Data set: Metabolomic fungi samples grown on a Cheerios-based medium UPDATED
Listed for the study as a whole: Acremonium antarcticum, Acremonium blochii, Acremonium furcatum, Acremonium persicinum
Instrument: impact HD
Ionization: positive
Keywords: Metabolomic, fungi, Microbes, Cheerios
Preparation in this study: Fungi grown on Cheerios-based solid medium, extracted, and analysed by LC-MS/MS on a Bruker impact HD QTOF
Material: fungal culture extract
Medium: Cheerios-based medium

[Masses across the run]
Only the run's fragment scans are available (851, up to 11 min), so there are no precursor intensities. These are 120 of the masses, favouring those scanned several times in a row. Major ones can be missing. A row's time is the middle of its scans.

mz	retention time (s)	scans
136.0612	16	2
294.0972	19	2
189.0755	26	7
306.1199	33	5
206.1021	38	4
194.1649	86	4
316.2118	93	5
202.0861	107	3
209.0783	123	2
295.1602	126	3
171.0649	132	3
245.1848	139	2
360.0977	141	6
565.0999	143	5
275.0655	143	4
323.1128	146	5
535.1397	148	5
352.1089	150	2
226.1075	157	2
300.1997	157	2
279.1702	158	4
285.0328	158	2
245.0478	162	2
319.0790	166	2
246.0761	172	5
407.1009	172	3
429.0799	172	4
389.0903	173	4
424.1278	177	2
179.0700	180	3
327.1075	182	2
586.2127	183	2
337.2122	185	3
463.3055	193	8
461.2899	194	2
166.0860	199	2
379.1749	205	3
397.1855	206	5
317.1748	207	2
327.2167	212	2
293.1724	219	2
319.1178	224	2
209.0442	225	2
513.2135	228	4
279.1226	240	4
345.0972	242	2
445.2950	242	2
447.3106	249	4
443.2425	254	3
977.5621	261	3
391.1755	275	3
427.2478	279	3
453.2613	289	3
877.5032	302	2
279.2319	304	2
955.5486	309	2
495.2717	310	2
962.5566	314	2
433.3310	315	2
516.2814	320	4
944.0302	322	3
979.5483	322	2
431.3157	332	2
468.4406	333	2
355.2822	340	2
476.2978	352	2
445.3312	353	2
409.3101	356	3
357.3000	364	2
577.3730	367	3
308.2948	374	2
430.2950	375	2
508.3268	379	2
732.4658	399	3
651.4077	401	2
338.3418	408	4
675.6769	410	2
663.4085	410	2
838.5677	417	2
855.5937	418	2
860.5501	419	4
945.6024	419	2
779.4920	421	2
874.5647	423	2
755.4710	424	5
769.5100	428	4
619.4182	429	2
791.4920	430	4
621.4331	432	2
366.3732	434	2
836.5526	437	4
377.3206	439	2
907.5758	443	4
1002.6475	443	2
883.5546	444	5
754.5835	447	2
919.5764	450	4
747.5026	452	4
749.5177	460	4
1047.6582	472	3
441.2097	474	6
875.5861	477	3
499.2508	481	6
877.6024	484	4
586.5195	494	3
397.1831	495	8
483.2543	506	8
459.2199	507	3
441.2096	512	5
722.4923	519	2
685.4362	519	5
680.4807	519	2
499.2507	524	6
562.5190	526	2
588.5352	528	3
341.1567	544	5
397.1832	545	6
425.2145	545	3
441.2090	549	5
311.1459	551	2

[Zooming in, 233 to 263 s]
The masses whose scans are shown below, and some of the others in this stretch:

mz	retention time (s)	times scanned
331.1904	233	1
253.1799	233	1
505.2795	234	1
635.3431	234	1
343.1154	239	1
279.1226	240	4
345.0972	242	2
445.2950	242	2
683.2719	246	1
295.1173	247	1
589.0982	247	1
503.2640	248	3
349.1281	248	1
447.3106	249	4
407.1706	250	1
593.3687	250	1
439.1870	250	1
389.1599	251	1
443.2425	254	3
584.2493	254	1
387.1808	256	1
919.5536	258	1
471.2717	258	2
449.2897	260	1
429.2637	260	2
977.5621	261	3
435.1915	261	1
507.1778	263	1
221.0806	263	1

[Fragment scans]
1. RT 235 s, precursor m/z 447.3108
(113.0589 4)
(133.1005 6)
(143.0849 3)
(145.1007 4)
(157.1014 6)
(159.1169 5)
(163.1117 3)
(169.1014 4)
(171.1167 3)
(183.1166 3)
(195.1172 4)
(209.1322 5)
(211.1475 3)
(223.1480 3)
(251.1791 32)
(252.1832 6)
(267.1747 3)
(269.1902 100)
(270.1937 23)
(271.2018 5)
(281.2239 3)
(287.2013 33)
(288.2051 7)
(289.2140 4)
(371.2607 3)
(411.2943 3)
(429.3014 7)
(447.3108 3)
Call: C27H43O5+; most likely C27H42O5 as [M+H]+. No structure assigned. Confidence 0.83.
Peaks: 447.3108 C27H43O5+ precursor | 287.2013 C19H27O2+ | 269.1902 C19H25O+ | 209.1322 C16H17+ | 159.1169 C12H15+ | 157.1014 C12H13+ | 133.1005 C10H13+

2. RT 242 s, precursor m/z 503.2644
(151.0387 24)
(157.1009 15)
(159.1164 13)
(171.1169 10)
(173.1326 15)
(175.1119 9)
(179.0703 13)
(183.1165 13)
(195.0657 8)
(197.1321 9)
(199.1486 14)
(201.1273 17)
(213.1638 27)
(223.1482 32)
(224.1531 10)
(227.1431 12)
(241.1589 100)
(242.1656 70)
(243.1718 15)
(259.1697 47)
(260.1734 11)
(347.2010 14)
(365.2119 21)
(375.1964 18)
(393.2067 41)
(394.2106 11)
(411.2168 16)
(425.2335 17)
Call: Best ion formula, uncertain: C28H39O8+. Confidence 0.83.
Peaks: 425.2335 C26H33O5+ | 411.2168 C25H31O5+ | 393.2067 C25H29O4+ | 375.1964 C25H27O3+ | 365.2119 C24H29O3+ | 259.1697 C17H23O2+ | 242.1656 C17H22O+• | 241.1589 C17H21O+ | 227.1431 C16H19O+ | 223.1482 C17H19+ | 213.1638 C16H21+ | 201.1273 C14H17O+ | 199.1486 C15H19+ | 197.1321 C15H17+ | 195.0657 C10H11O4+ | 183.1165 C14H15+ | 179.0703 C10H11O3+ | 175.1119 C12H15O+ | 173.1326 C13H17+ | 171.1169 C13H15+ | 159.1164 C12H15+ | 157.1009 C12H13+ | 151.0387 C8H7O3+

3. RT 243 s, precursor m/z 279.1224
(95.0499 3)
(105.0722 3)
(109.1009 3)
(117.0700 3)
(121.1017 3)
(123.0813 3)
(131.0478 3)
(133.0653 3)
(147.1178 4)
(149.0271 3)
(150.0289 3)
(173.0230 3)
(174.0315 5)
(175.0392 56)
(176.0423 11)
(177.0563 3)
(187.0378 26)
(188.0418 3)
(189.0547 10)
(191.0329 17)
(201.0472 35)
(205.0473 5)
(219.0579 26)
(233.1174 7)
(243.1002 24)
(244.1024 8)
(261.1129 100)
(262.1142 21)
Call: C15H19O5+; most likely C15H18O5 as [M+H]+. No structure assigned. Confidence 0.94.
Peaks: 261.1129 C15H17O4+ | 243.1002 C15H15O3+ | 233.1174 C14H17O3+ | 191.0329 C10H7O4+ | 189.0547 C11H9O3+ | 175.0392 C10H7O3+

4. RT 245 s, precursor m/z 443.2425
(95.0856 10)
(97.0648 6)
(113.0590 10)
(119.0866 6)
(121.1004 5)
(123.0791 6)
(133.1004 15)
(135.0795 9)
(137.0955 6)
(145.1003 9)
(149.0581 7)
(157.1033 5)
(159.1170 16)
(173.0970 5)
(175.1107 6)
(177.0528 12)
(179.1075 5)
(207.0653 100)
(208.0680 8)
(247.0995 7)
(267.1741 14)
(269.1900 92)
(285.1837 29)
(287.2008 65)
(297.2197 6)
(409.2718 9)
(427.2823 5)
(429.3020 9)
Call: C26H35O6+; most likely C26H34O6 as [M+H]+. No structure assigned. Confidence 0.78.
Peaks: 297.2197 C21H29O+ | 287.2008 C19H27O2+ | 285.1837 C19H25O2+ | 269.1900 C19H25O+ | 267.1741 C19H23O+ | 207.0653 C11H11O4+ | 175.1107 C12H15O+ | 159.1170 C12H15+ | 145.1003 C11H13+ | 137.0955 C9H13O+ | 135.0795 C9H11O+ | 133.1004 C10H13+ | 121.1004 C9H13+ | 113.0590 C6H9O2+ | 97.0648 C6H9O+ | 95.0856 C7H11+
Structure candidates for C26H34O6 [M+H]+, most likely first: Austalide X, C=C(C)C1CCC2(C)Oc3c(C)c4c(c(OC)c3CC2C1(C)CCC(=O)OC)C(=O)OC4: 0.16 | other: 0.84

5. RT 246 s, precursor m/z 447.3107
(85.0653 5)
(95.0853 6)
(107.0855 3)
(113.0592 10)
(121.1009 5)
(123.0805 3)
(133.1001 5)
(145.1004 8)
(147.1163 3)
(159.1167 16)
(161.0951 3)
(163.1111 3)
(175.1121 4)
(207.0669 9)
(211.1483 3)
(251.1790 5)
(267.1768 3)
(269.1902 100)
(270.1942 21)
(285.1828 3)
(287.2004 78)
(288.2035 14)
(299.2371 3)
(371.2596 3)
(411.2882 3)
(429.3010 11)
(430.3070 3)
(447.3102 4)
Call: C27H43O5+; most likely C27H42O5 as [M+H]+. No structure assigned. Confidence 0.79.
Peaks: 447.3102 C27H43O5+ precursor | 429.3010 C27H41O4+ | 287.2004 C19H27O2+ | 269.1902 C19H25O+ | 159.1167 C12H15+ | 145.1004 C11H13+ | 133.1001 C10H13+ | 121.1009 C9H13+ | 113.0592 C6H9O2+ | 95.0853 C7H11+ | 85.0653 C5H9O+

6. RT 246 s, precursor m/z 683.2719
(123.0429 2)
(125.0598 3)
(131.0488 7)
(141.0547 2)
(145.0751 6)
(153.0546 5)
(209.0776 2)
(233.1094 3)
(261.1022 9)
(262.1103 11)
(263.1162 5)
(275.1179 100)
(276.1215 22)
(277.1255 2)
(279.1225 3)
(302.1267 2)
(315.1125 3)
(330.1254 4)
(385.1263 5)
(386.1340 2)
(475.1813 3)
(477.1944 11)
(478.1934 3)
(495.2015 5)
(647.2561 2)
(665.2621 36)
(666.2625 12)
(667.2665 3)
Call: Precursor loses H2O to 665.2621. Small ions: 153.0546 C8H9O3+, 145.0751 C9H9N2+.

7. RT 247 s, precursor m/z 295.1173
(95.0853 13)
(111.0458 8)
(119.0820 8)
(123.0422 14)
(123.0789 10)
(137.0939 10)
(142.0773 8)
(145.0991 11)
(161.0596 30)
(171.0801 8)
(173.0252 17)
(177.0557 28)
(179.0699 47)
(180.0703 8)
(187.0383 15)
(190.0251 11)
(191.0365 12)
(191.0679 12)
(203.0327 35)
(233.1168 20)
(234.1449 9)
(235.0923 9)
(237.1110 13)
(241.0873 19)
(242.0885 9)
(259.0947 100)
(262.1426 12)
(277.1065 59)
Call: Composition C15H19O6+; not identified further. Confidence 0.97.
Peaks: 277.1065 C15H17O5+ | 259.0947 C15H15O4+ | 237.1110 C13H17O4+ | 233.1168 C14H17O3+ | 190.0251 C10H6O4+• | 179.0699 C10H11O3+ | 171.0801 C12H11O+ | 161.0596 C10H9O2+ | 95.0853 C7H11+

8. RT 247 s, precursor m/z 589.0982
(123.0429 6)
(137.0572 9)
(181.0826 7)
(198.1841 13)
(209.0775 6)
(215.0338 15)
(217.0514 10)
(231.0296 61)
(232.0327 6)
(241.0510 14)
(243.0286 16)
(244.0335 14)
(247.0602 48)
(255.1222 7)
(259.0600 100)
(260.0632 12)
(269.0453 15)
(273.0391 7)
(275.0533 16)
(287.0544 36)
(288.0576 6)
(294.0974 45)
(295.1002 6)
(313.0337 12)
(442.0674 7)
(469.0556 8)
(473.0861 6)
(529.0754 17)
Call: Composition C30H21O13+; not identified further. Confidence 1.00.
Peaks: 529.0754 C28H17O11+ | 473.0861 C26H17O9+ | 313.0337 C16H9O7+ | 287.0544 C15H11O6+ | 275.0533 C14H11O6+ | 273.0391 C14H9O6+ | 259.0600 C14H11O5+ | 247.0602 C13H11O5+ | 243.0286 C13H7O5+ | 215.0338 C12H7O4+ | 123.0429 C7H7O2+

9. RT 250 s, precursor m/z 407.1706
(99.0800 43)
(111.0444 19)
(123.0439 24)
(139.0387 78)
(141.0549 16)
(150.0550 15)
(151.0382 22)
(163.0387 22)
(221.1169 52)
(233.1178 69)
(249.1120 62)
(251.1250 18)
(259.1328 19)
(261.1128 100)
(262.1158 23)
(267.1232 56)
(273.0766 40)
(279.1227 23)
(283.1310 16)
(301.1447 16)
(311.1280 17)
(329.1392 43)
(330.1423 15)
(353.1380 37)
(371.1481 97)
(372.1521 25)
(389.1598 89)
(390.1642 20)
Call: Best ion formula, uncertain: C21H27O8+. Confidence 0.61.
Peaks: 389.1598 C21H25O7+ | 371.1481 C21H23O6+ | 353.1380 C21H21O5+ | 329.1392 C19H21O5+ | 311.1280 C19H19O4+ | 283.1310 C18H19O3+ | 279.1227 C15H19O5+ | 267.1232 C14H19O5+ | 261.1128 C15H17O4+ | 259.1328 C16H19O3+ | 249.1120 C14H17O4+ | 233.1178 C14H17O3+ | 221.1169 C13H17O3+ | 163.0387 C9H7O3+ | 151.0382 C8H7O3+ | 141.0549 C7H9O3+ | 139.0387 C7H7O3+ | 123.0439 C7H7O2+ | 111.0444 C6H7O2+ | 99.0800 C6H11O+

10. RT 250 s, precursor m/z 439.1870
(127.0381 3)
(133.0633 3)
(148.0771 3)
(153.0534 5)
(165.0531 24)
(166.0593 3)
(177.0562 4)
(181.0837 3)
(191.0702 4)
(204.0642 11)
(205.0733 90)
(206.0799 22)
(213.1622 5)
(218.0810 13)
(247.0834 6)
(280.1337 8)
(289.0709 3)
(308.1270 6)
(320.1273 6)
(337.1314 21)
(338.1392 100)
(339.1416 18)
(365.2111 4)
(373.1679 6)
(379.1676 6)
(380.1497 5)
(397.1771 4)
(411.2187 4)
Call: C24H26N2O6, [M+H]+: Brasiliamide A or an isomer (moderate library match). COc1cc(CC(=CNC(C)=O)N(CC(=O)Cc2ccccc2)C(C)=O)cc2c1OCO2.
Peaks: 380.1497 C22H22NO5+ | 338.1392 C20H20NO4+ | 337.1314 C23H17N2O+ | 320.1273 C20H18NO3+ | 308.1270 C19H18NO3+ | 280.1337 C18H18NO2+ | 218.0810 C12H12NO3+ | 206.0799 C11H12NO3+ | 205.0733 C11H11NO3+• | 204.0642 C11H10NO3+

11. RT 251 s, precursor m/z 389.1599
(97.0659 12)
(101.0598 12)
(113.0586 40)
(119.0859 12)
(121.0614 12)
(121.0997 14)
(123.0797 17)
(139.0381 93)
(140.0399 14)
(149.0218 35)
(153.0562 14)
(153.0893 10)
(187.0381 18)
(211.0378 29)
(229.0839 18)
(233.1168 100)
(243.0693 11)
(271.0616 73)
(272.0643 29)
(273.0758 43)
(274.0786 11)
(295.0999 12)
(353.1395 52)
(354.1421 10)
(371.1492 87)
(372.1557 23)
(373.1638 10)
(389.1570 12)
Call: Composition C21H25O7+; not identified further. Confidence 0.91.
Peaks: 389.1570 C21H25O7+ precursor | 372.1557 C21H24O6+• | 371.1492 C21H23O6+ | 273.0758 C15H13O5+ | 233.1168 C14H17O3+ | 211.0378 C13H7O3+ | 187.0381 C11H7O3+ | 139.0381 C7H7O3+ | 119.0859 C9H11+ | 113.0586 C6H9O2+ | 101.0598 C5H9O2+

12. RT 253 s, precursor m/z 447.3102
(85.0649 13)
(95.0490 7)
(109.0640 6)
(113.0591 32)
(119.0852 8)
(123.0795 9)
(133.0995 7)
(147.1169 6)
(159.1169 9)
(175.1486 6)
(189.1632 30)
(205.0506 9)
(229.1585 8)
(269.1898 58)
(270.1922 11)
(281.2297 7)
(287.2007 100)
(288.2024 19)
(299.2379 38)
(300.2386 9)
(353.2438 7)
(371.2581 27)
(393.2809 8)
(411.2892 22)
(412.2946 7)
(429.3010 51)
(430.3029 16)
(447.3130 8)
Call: Composition C27H43O5+; not identified further. Confidence 1.00.
Peaks: 447.3130 C27H43O5+ precursor | 429.3010 C27H41O4+ | 411.2892 C27H39O3+ | 371.2581 C24H35O3+ | 299.2379 C21H31O+ | 287.2007 C19H27O2+ | 269.1898 C19H25O+ | 229.1585 C16H21O+ | 189.1632 C14H21+ | 175.1486 C13H19+ | 159.1169 C12H15+ | 147.1169 C11H15+ | 119.0852 C9H11+ | 113.0591 C6H9O2+ | 109.0640 C7H9O+ | 95.0490 C6H7O+ | 85.0649 C5H9O+

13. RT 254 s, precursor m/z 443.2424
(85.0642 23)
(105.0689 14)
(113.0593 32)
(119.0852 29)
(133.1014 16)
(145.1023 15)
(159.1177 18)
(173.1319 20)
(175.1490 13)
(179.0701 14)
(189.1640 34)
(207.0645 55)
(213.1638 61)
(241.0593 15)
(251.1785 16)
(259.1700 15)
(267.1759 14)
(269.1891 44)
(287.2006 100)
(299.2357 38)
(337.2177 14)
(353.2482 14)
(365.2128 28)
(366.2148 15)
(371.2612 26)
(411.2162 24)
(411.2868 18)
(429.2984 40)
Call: Best ion formula, uncertain: C26H35O6+. Confidence 0.86.
Peaks: 411.2162 C25H31O5+ | 353.2482 C24H33O2+ | 299.2357 C21H31O+ | 287.2006 C19H27O2+ | 269.1891 C19H25O+ | 259.1700 C17H23O2+ | 251.1785 C19H23+ | 213.1638 C16H21+ | 207.0645 C11H11O4+ | 189.1640 C14H21+ | 179.0701 C10H11O3+ | 173.1319 C13H17+ | 133.1014 C10H13+ | 119.0852 C9H11+ | 113.0593 C6H9O2+ | 105.0689 C8H9+ | 85.0642 C5H9O+

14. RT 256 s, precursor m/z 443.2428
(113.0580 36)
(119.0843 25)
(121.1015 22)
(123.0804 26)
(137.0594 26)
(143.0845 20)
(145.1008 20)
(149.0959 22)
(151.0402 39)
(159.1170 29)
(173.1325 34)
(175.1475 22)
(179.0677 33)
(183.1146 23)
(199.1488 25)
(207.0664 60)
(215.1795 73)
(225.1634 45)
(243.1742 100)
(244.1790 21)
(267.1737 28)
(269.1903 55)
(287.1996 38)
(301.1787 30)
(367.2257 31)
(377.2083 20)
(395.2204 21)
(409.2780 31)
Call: Composition C26H35O6+; not identified further. Confidence 0.98.
Peaks: 395.2204 C25H31O4+ | 377.2083 C25H29O3+ | 367.2257 C24H31O3+ | 301.1787 C19H25O3+ | 287.1996 C19H27O2+ | 269.1903 C19H25O+ | 267.1737 C19H23O+ | 243.1742 C17H23O+ | 225.1634 C17H21+ | 215.1795 C16H23+ | 175.1475 C13H19+ | 173.1325 C13H17+ | 159.1170 C12H15+ | 149.0959 C10H13O+ | 145.1008 C11H13+ | 143.0845 C11H11+ | 137.0594 C8H9O2+ | 121.1015 C9H13+ | 119.0843 C9H11+
Structure candidates for C26H34O6 [M+H]+, most likely first: Cinobufagin, CC(=O)OC1C(c2ccc(=O)oc2)C2(C)CCC3C(CCC4CC(O)CCC43C)C23OC13: 0.26 | CC(=O)OC1CCC2(C)C(CCC3C2CCC2(C)C(c4ccc(=O)oc4)C(O)C4OC342)C1: 0.14 | CC(=O)OC1CCC2(C)C(CCC3C2CCC2(C)C(c4ccc(=O)oc4)CC(=O)C32O)C1: 0.09 | other: 0.51

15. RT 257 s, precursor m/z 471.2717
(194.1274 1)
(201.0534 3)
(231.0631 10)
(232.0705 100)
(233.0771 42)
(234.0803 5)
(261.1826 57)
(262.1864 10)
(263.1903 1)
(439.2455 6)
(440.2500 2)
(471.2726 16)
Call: C26H40NaO6+; most likely C26H40O6 as [M+Na]+. No structure assigned. Confidence 0.98.
Peaks: 471.2726 C26H40NaO6+ precursor | 439.2455 C25H36NaO5+ | 261.1826 C15H26NaO2+ | 233.0771 C11H14NaO4+ | 232.0705 C11H13NaO4+• | 231.0631 C11H12NaO4+

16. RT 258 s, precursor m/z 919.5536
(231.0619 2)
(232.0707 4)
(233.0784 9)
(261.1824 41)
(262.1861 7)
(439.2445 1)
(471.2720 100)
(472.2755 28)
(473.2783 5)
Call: Appears at about the same time as scan 15, and the two masses fit one molecule, C26H40O6, as [M+Na]+ there and [2M+Na]+ here. So this ion is probably C52H80NaO12+.
Peaks: 261.1824 C15H26NaO2+ | 233.0784 C11H14NaO4+

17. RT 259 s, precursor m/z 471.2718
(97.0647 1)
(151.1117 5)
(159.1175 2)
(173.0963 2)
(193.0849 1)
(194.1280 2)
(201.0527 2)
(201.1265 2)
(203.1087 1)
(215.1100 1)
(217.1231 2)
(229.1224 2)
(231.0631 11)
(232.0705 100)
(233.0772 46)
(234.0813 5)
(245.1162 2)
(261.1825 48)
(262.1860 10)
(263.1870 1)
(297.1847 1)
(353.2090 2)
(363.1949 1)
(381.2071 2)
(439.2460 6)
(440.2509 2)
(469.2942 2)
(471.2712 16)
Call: C26H40NaO6+; most likely C26H40O6 as [M+Na]+. No structure assigned. Confidence 0.97.
Peaks: 471.2712 C26H40NaO6+ precursor | 439.2460 C25H36NaO5+ | 261.1825 C15H26NaO2+ | 233.0772 C11H14NaO4+ | 232.0705 C11H13NaO4+• | 231.0631 C11H12NaO4+ | 151.1117 C10H15O+

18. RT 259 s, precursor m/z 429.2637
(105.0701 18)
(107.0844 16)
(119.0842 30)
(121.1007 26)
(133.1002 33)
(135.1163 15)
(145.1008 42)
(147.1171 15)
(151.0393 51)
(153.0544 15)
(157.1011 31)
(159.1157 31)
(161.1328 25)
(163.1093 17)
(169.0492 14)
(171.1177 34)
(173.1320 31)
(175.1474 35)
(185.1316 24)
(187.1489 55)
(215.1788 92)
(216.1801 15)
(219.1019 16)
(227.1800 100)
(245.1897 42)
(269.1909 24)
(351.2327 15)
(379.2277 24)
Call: Composition C26H37O5+; not identified further. Confidence 0.99.
Peaks: 379.2277 C25H31O3+ | 351.2327 C24H31O2+ | 245.1897 C17H25O+ | 227.1800 C17H23+ | 219.1019 C13H15O3+ | 215.1788 C16H23+ | 185.1316 C14H17+ | 175.1474 C13H19+ | 173.1320 C13H17+ | 169.0492 C8H9O4+ | 161.1328 C12H17+ | 159.1157 C12H15+ | 157.1011 C12H13+ | 153.0544 C8H9O3+ | 151.0393 C8H7O3+ | 147.1171 C11H15+ | 145.1008 C11H13+ | 135.1163 C10H15+ | 133.1002 C10H13+ | 121.1007 C9H13+ | 119.0842 C9H11+ | 107.0844 C8H11+ | 105.0701 C8H9+

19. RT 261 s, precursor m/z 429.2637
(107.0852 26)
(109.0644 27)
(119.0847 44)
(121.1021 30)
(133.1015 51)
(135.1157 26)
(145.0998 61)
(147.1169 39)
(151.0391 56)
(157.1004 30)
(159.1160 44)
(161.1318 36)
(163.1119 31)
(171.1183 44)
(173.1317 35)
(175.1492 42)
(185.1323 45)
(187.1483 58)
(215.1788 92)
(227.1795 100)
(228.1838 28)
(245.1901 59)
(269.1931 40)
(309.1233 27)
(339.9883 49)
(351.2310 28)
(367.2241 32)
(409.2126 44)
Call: Composition C26H37O5+; not identified further. Confidence 0.99.
Peaks: 367.2241 C24H31O3+ | 351.2310 C24H31O2+ | 245.1901 C17H25O+ | 227.1795 C17H23+ | 215.1788 C16H23+ | 187.1483 C14H19+ | 185.1323 C14H17+ | 173.1317 C13H17+ | 163.1119 C11H15O+ | 161.1318 C12H17+ | 159.1160 C12H15+ | 157.1004 C12H13+ | 151.0391 C8H7O3+ | 147.1169 C11H15+ | 145.0998 C11H13+ | 135.1157 C10H15+ | 133.1015 C10H13+ | 119.0847 C9H11+ | 109.0644 C7H9O+ | 107.0852 C8H11+

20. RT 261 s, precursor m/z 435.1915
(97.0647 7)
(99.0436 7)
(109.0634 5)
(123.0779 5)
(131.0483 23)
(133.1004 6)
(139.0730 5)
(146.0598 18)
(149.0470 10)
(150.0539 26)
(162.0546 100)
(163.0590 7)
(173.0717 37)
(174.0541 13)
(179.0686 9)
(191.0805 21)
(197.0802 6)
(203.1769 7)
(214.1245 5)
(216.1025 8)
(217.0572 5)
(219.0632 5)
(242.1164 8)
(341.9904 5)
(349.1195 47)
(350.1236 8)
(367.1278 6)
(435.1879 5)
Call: Composition C25H27N2O5+; not identified further. Confidence 0.92.
Peaks: 435.1879 C25H27N2O5+ precursor | 367.1278 C20H19N2O5+ | 242.1164 C15H16NO2+ | 216.1025 C13H14NO2+ | 197.0802 C10H13O4+ | 191.0805 C10H11N2O2+ | 174.0541 C10H8NO2+ | 162.0546 C9H8NO2+ | 150.0539 C8H8NO2+ | 146.0598 C9H8NO+ | 133.1004 C10H13+ | 131.0483 C9H7O+ | 99.0436 C5H7O2+ | 97.0647 C6H9O+

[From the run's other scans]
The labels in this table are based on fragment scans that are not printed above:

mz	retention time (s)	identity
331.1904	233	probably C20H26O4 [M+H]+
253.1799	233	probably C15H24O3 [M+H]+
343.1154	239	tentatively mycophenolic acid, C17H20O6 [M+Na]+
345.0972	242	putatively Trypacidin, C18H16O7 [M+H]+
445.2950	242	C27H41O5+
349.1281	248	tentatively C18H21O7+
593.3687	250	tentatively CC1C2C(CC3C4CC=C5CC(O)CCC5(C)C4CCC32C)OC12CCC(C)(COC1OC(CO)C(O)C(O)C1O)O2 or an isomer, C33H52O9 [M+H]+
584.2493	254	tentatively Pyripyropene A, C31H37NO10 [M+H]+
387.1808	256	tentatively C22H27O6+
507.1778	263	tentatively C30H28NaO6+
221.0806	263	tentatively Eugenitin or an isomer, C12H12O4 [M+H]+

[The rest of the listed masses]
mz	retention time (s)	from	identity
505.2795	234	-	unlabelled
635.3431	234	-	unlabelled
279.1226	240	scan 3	probably C15H18O5 [M+H]+
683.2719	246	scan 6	unlabelled
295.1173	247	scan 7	C15H19O6+
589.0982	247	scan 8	C30H21O13+
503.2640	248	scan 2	tentatively C28H39O8+
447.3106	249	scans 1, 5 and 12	probably C27H42O5 [M+H]+
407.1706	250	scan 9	tentatively C21H27O8+
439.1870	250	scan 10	tentatively Brasiliamide A or an isomer, C24H26N2O6 [M+H]+
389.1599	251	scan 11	C21H25O7+
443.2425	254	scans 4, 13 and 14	probably C26H34O6 [M+H]+
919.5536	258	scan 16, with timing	probably [2M+Na]+ of the molecule that gives 471.2717 (C26H40O6)
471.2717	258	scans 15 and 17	probably C26H40O6 [M+Na]+
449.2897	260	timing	probably [M+H]+ of the molecule that gives 471.2717 (C26H40O6)
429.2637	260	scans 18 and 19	C26H37O5+
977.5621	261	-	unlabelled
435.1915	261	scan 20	C25H27N2O5+

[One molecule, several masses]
- At 258 s, 3 masses probably come from one molecule, C26H40O6: 471.2717 [M+Na]+, 449.2897 [M+H]+ and 919.5536 [2M+Na]+.